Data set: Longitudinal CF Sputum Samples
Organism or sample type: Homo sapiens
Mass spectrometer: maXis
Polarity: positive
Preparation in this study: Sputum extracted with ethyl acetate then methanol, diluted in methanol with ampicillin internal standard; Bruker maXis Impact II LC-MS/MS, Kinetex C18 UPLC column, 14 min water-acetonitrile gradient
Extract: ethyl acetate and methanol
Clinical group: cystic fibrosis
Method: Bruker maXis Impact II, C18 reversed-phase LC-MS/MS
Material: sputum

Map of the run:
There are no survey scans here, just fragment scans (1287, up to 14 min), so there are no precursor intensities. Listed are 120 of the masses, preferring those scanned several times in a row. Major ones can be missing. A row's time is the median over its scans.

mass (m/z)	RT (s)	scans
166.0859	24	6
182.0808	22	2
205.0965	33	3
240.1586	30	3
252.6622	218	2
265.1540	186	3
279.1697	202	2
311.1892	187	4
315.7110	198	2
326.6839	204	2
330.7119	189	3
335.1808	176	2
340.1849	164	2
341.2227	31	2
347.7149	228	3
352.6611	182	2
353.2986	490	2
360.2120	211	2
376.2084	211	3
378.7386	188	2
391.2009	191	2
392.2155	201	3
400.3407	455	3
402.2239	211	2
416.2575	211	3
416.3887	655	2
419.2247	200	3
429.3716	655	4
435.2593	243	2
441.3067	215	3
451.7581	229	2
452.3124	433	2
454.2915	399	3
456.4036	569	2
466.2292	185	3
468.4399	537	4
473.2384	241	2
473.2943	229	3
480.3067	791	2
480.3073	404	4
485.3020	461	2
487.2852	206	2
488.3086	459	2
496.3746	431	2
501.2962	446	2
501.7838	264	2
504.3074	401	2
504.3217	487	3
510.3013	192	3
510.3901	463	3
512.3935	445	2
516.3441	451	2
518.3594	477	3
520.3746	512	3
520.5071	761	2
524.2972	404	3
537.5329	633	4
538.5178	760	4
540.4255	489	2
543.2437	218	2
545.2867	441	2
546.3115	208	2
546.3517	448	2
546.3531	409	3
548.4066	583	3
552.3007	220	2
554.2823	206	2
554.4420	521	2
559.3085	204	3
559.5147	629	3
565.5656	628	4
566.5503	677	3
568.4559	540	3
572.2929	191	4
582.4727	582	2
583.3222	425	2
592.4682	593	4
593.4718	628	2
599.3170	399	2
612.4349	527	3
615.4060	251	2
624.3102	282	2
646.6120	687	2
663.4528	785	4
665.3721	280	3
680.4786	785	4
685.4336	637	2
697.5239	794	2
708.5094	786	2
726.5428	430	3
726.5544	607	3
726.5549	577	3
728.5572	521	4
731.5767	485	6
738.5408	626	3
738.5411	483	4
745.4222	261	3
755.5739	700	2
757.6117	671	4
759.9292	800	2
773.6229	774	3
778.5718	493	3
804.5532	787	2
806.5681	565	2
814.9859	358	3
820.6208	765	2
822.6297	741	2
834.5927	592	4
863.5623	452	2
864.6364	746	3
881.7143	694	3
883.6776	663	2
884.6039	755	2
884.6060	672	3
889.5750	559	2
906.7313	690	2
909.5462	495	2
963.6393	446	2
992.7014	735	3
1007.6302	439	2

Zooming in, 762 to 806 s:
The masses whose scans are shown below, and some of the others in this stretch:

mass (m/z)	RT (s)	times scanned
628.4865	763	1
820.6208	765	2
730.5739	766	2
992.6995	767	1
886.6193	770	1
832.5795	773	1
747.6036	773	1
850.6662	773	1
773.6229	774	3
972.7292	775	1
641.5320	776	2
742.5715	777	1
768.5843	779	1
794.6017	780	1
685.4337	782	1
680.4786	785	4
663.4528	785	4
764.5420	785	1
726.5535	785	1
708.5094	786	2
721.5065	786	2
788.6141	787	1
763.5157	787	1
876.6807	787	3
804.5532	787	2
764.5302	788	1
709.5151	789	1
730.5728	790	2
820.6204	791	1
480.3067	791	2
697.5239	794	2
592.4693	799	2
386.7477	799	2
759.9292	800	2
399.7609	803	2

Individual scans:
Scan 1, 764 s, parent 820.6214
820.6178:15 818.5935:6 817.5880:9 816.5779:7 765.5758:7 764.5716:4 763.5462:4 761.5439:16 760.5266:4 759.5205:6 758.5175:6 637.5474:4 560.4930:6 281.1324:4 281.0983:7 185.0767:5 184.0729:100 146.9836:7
Tentatively the lipid PC O-40:6 (C48H86NO7P, [M+H]+). This scan alone may not settle the call. Estimated probability 0.69.
Fragment ions:
- 820.6178: precursor
- 765.5758: C45H82O7P+ (C3H5N lost)
- 761.5439: C45H78O7P+ (C3H9N lost)
- 146.9836: C4H4O4P+

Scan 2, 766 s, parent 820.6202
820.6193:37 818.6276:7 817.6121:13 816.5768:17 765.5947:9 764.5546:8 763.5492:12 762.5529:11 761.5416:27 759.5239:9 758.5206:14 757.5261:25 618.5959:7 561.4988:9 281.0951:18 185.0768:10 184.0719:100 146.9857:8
Tentatively the lipid PC O-40:6 (C48H86NO7P, [M+H]+). This scan alone may not settle the call. Estimated probability 0.69.
Fragment ions:
- 820.6193: precursor
- 763.5492: C44H78NO7P+•
- 762.5529: C45H79O7P+•
- 618.5959: C44H76N+
- 561.4988: C33H70O4P+
- 281.0951: C21H13O+

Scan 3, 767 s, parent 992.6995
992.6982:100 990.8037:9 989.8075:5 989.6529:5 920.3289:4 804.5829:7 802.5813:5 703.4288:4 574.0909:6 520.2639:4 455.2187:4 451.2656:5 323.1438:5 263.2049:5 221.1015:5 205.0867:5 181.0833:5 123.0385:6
Ion formula probably C54H99NNaO13+. Another ion of the same compound would help confirm this.

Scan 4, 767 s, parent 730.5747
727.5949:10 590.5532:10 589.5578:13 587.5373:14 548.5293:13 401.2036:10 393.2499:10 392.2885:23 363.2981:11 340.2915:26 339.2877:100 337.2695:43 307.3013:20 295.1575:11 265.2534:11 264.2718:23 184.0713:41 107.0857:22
Ion formula C41H81NO7P+; adduct and structure open. This scan alone may not settle the call.

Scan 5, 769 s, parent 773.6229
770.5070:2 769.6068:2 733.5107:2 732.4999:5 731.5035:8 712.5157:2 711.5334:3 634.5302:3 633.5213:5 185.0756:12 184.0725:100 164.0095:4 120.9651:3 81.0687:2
Probably PC O-36:2, C44H86NO7P, as [M+H]+. What was isolated is the M+1 isotope of that ion. Estimated probability 0.71.

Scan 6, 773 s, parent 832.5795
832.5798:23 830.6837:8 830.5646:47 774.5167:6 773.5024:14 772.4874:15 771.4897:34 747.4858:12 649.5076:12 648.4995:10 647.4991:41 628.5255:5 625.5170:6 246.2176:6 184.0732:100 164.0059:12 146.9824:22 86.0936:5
Ion formula probably C48H83NO8P+. This scan alone may not settle the call.

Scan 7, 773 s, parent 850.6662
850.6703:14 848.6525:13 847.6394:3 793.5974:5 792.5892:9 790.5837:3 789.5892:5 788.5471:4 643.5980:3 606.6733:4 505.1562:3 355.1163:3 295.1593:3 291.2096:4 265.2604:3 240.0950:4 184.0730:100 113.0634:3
Probably PC O-42:5, C50H92NO7P, as [M+H]+. Estimated probability 0.74.
Fragment ions:
- 850.6703: precursor
- 792.5892: C46H83NO7P+ (C4H10 lost)

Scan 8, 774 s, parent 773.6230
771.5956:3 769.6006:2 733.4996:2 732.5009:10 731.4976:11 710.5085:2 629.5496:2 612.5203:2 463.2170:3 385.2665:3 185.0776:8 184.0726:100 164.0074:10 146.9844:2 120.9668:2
Tentatively the lipid PC O-36:2 (C44H86NO7P, [M+H]+). What was isolated is the M+1 isotope of that ion. Estimated probability 0.69.

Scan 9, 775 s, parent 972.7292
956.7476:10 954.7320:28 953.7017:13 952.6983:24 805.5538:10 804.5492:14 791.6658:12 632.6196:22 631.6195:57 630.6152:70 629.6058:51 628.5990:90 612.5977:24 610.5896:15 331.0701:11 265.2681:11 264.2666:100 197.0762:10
Ion formula C54H102NO13+; adduct and structure open. This scan alone may not settle the call.

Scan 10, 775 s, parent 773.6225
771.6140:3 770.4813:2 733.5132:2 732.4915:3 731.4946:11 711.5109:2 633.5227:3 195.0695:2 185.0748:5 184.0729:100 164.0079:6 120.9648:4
Tentatively the lipid PC O-36:2 (C44H86NO7P, [M+H]+). What was isolated is the M+1 isotope of that ion. Estimated probability 0.69.

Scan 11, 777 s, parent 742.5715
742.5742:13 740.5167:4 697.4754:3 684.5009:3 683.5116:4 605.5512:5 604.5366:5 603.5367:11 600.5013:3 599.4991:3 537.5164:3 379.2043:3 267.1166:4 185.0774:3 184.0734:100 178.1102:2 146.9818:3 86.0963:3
C42H81NO7P+; most likely C42H80NO7P as [M+H]+. No structure assigned. Estimated probability 0.89. Class: Glycerophospholipids.

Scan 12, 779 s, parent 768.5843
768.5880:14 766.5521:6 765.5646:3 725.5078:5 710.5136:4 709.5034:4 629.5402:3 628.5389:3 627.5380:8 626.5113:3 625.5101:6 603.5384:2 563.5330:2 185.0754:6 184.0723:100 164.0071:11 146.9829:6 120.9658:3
Ion formula probably C42H84NNaO7P+. Estimated probability 0.70. Class: Glycerophospholipids. This scan alone may not settle the call.
Fragment ions:
- 768.5880: precursor
- 164.0071: C2H8NNaO4P+
- 146.9829: C4H4O4P+

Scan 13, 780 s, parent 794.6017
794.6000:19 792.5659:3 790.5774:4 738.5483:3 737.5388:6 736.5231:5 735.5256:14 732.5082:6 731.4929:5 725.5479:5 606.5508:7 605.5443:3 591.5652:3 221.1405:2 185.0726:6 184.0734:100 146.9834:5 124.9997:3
Probably PC O-38:5, C46H84NO7P, as [M+H]+. This scan alone may not settle the call. Estimated probability 0.79.
Fragment ions:
- 794.6000: precursor
- 725.5479: C42H78O7P+ (C4H7N lost)
- 146.9834: C4H4O4P+

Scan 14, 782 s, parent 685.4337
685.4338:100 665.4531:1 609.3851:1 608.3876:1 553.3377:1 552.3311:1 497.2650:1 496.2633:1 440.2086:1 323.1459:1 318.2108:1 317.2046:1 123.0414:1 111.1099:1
Ion formula probably C42H63NaO4P+. Another ion of the same compound would help confirm this.

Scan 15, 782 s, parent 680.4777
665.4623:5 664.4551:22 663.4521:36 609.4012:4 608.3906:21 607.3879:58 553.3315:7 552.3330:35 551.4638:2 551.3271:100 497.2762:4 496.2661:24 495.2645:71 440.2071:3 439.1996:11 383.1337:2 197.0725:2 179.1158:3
Tentatively Tris(2,4-di-tert-butylphenyl)phosphate, CC(C)(C)c1ccc(OP(=O)(Oc2ccc(C(C)(C)C)cc2C(C)(C)C)Oc2ccc(C(C)(C)C)cc2C(C)(C)C)c(C(C)(C)C)c1 (C42H63O4P, [M+NH4]+). Estimated probability 0.63. Class: Organic phosphoric acids and derivatives.
Fragment ions:
- 663.4521: C42H64O4P+ (NH3 lost)
- 607.3879: C38H56O4P+ (C4H11N lost)
- 551.3271: C34H48O4P+
- 495.2645: C30H40O4P+
Chance of each structure for C42H63O4P [M+NH4]+:
- 63% Tris(2,4-di-tert-butylphenyl)phosphate, CC(C)(C)c1ccc(OP(=O)(Oc2ccc(C(C)(C)C)cc2C(C)(C)C)Oc2ccc(C(C)(C)C)cc2C(C)(C)C)c(C(C)(C)C)c1
- 37% none of these

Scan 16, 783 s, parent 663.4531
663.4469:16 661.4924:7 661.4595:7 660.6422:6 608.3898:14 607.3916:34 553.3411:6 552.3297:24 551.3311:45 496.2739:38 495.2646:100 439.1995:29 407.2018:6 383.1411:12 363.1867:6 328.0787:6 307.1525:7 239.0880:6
Elutes with scan 15, and together they fit one molecule, C42H63O4P, as [M+NH4]+ there and [M+H]+ here. Tentatively Tris(2,4-di-tert-butylphenyl)phosphate, CC(C)(C)c1ccc(OP(=O)(Oc2ccc(C(C)(C)C)cc2C(C)(C)C)Oc2ccc(C(C)(C)C)cc2C(C)(C)C)c(C(C)(C)C)c1 (C42H63O4P, [M+H]+).

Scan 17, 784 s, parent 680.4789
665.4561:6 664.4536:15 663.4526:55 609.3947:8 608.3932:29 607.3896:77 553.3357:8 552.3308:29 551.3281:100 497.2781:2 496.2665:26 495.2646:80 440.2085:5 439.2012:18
Tentatively Tris(2,4-di-tert-butylphenyl)phosphate, CC(C)(C)c1ccc(OP(=O)(Oc2ccc(C(C)(C)C)cc2C(C)(C)C)Oc2ccc(C(C)(C)C)cc2C(C)(C)C)c(C(C)(C)C)c1 (C42H63O4P, [M+NH4]+). Estimated probability 0.63. Class: Organic phosphoric acids and derivatives.
Fragment ions:
- 663.4526: C42H64O4P+ (NH3 lost)
- 607.3896: C38H56O4P+ (C4H11N lost)
- 551.3281: C34H48O4P+
- 495.2646: C30H40O4P+
- 439.2012: C26H32O4P+
Chance of each structure for C42H63O4P [M+NH4]+:
- 63% Tris(2,4-di-tert-butylphenyl)phosphate, CC(C)(C)c1ccc(OP(=O)(Oc2ccc(C(C)(C)C)cc2C(C)(C)C)Oc2ccc(C(C)(C)C)cc2C(C)(C)C)c(C(C)(C)C)c1
- 37% none of these

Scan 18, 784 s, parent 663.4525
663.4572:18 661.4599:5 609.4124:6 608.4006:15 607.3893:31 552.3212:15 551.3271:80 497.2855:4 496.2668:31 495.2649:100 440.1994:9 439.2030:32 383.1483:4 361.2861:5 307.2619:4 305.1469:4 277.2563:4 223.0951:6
Elutes with scan 15, and the two masses fit one molecule, C42H63O4P, as [M+NH4]+ there and [M+H]+ here. Tentatively Tris(2,4-di-tert-butylphenyl)phosphate, CC(C)(C)c1ccc(OP(=O)(Oc2ccc(C(C)(C)C)cc2C(C)(C)C)Oc2ccc(C(C)(C)C)cc2C(C)(C)C)c(C(C)(C)C)c1 (C42H63O4P, [M+H]+). Estimated probability 0.60. Class: Organic phosphoric acids and derivatives.
Fragment ions:
- 663.4572: precursor
- 607.3893: C38H56O4P+ (C4H8 lost)
- 551.3271: C34H48O4P+
- 495.2649: C30H40O4P+
- 439.2030: C26H32O4P+
- 361.2861: C20H42O3P+
Chance of each structure for C42H63O4P [M+H]+:
- 60% Tris(2,4-di-tert-butylphenyl)phosphate, CC(C)(C)c1ccc(OP(=O)(Oc2ccc(C(C)(C)C)cc2C(C)(C)C)Oc2ccc(C(C)(C)C)cc2C(C)(C)C)c(C(C)(C)C)c1
- 40% none of these

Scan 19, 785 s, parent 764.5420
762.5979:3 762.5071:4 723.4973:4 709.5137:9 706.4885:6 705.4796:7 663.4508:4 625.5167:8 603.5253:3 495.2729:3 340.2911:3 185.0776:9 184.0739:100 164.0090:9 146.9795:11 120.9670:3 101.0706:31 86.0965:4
Ion formula probably C40H79NO10P+.

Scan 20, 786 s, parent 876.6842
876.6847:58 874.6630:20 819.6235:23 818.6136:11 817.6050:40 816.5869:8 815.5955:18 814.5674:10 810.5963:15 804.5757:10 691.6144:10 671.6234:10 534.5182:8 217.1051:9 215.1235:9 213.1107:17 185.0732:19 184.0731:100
Tentatively the lipid PC O-44:6 (C52H94NO7P, [M+H]+). This scan alone may not settle the call. Estimated probability 0.69.
Fragment ions:
- 876.6847: precursor
- 819.6235: C49H88O7P+ (C3H7N lost)
- 213.1107: C11H17O4+

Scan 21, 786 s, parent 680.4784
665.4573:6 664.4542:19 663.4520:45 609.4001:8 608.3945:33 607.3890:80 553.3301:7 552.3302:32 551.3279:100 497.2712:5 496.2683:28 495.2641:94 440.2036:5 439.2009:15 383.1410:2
Tentatively Tris(2,4-di-tert-butylphenyl)phosphate, CC(C)(C)c1ccc(OP(=O)(Oc2ccc(C(C)(C)C)cc2C(C)(C)C)Oc2ccc(C(C)(C)C)cc2C(C)(C)C)c(C(C)(C)C)c1 (C42H63O4P, [M+NH4]+). Estimated probability 0.63. Class: Organic phosphoric acids and derivatives.
Fragment ions:
- 663.4520: C42H64O4P+ (NH3 lost)
- 607.3890: C38H56O4P+ (C4H11N lost)
- 551.3279: C34H48O4P+
- 495.2641: C30H40O4P+
Chance of each structure for C42H63O4P [M+NH4]+:
- 63% Tris(2,4-di-tert-butylphenyl)phosphate, CC(C)(C)c1ccc(OP(=O)(Oc2ccc(C(C)(C)C)cc2C(C)(C)C)Oc2ccc(C(C)(C)C)cc2C(C)(C)C)c(C(C)(C)C)c1
- 37% none of these

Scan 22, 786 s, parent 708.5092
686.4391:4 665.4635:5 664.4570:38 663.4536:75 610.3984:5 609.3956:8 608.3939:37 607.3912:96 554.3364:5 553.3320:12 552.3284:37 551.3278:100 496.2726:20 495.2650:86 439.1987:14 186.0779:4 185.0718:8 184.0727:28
Ranked ion formulas (unconfirmed): C44H71NO4P+ 0.18. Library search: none.

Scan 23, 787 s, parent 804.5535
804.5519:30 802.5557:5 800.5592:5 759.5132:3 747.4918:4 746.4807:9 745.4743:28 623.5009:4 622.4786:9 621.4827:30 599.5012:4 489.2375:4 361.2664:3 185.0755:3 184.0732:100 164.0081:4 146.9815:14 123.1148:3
C46H79NO8P+; most likely C46H78NO8P as [M+H]+. No structure assigned. Estimated probability 0.83. Class: Glycerophospholipids. This scan alone may not settle the call.
Fragment ions:
- 804.5519: precursor
- 622.4786: C33H69NO7P+
- 621.4827: C34H70O7P+
- 599.5012: C39H67O4+

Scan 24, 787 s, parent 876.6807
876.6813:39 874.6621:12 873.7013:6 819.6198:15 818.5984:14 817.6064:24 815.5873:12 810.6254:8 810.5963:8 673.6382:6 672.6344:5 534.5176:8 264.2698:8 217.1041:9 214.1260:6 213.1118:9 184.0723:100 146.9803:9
Probably PC O-44:6, C52H94NO7P, as [M+H]+. Estimated probability 0.74.
Fragment ions:
- 876.6813: precursor
- 817.6064: C49H86O7P+ (C3H9N lost)
- 213.1118: C11H17O4+

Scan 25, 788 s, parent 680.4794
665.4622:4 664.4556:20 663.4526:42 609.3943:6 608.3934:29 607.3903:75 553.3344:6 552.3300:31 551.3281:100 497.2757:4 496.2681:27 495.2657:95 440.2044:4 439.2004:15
Tentatively Tris(2,4-di-tert-butylphenyl)phosphate, CC(C)(C)c1ccc(OP(=O)(Oc2ccc(C(C)(C)C)cc2C(C)(C)C)Oc2ccc(C(C)(C)C)cc2C(C)(C)C)c(C(C)(C)C)c1 (C42H63O4P, [M+NH4]+). Estimated probability 0.63. Class: Organic phosphoric acids and derivatives.
Fragment ions:
- 663.4526: C42H64O4P+ (NH3 lost)
- 607.3903: C38H56O4P+ (C4H11N lost)
- 551.3281: C34H48O4P+
- 495.2657: C30H40O4P+
Chance of each structure for C42H63O4P [M+NH4]+:
- 63% Tris(2,4-di-tert-butylphenyl)phosphate, CC(C)(C)c1ccc(OP(=O)(Oc2ccc(C(C)(C)C)cc2C(C)(C)C)Oc2ccc(C(C)(C)C)cc2C(C)(C)C)c(C(C)(C)C)c1
- 37% none of these

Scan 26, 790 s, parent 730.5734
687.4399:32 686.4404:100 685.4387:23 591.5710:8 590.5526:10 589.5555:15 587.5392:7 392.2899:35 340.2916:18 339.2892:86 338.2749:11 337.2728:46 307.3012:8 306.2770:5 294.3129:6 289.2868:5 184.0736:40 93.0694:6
Ion formula C41H81NO7P+; adduct and structure open.

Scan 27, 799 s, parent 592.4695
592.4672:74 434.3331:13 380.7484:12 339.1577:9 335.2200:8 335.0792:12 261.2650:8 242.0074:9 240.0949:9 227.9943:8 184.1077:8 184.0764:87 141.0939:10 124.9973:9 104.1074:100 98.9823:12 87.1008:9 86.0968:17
Ion formula probably C32H67NO6P+.

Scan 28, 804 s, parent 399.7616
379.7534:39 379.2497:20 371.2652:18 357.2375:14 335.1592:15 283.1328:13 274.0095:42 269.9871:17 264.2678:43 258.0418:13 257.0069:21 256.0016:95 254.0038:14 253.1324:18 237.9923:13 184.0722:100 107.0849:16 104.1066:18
Low-mass fragments fit 107.0849 C8H11+, 104.1066 C5H14NO+. Possible markers: 104.1066 (choline). No confident formula. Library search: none.

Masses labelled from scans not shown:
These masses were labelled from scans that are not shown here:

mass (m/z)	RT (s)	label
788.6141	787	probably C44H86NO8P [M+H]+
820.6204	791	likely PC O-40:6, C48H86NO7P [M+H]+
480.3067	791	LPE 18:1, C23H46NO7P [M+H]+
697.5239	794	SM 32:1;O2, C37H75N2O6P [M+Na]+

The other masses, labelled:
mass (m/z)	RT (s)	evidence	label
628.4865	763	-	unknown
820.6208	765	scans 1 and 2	tentatively PC O-40:6, C48H86NO7P [M+H]+
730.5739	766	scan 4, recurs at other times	probably C41H81NO7P+ (perhaps background, or a peak's tail)
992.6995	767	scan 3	tentatively C54H99NNaO13+
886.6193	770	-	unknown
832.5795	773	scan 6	tentatively C48H83NO8P+
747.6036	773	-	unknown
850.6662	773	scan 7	likely PC O-42:5, C50H92NO7P [M+H]+
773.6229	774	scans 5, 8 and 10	perhaps an isotope peak of C44H87NO7P+
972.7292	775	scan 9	probably C54H102NO13+
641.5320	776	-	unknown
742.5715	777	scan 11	probably C42H80NO7P [M+H]+
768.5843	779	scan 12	tentatively C42H84NNaO7P+
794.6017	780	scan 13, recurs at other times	likely PC O-38:5, C46H84NO7P [M+H]+ (perhaps background, or a peak's tail)
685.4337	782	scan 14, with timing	probably [M+Na]+ of the molecule that gives 663.4528 (tentatively Tris(2,4-di-tert-butylphenyl)phosphate), usually a lab contaminant
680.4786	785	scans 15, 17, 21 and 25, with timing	probably [M+NH4]+ of the molecule that gives 663.4528 (tentatively Tris(2,4-di-tert-butylphenyl)phosphate), usually a lab contaminant
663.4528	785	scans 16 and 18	tentatively Tris(2,4-di-tert-butylphenyl)phosphate, C42H63O4P [M+H]+, usually a lab contaminant
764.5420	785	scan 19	tentatively C40H79NO10P+
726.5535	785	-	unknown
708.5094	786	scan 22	unknown
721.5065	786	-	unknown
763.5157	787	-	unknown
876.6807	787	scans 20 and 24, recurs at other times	likely PC O-44:6, C52H94NO7P [M+H]+ (perhaps background, or a peak's tail)
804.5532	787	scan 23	probably C46H78NO8P [M+H]+
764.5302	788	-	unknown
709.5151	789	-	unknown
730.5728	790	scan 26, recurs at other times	probably C41H81NO7P+ (perhaps background, or a peak's tail)
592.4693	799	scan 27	tentatively C32H67NO6P+
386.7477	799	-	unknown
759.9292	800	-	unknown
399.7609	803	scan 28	unknown

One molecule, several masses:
- At 785 s, 3 masses probably come from one molecule, tentatively Tris(2,4-di-tert-butylphenyl)phosphate (C42H63O4P), usually a lab contaminant: 663.4528 [M+H]+, 685.4337 [M+Na]+ and 680.4786 [M+NH4]+.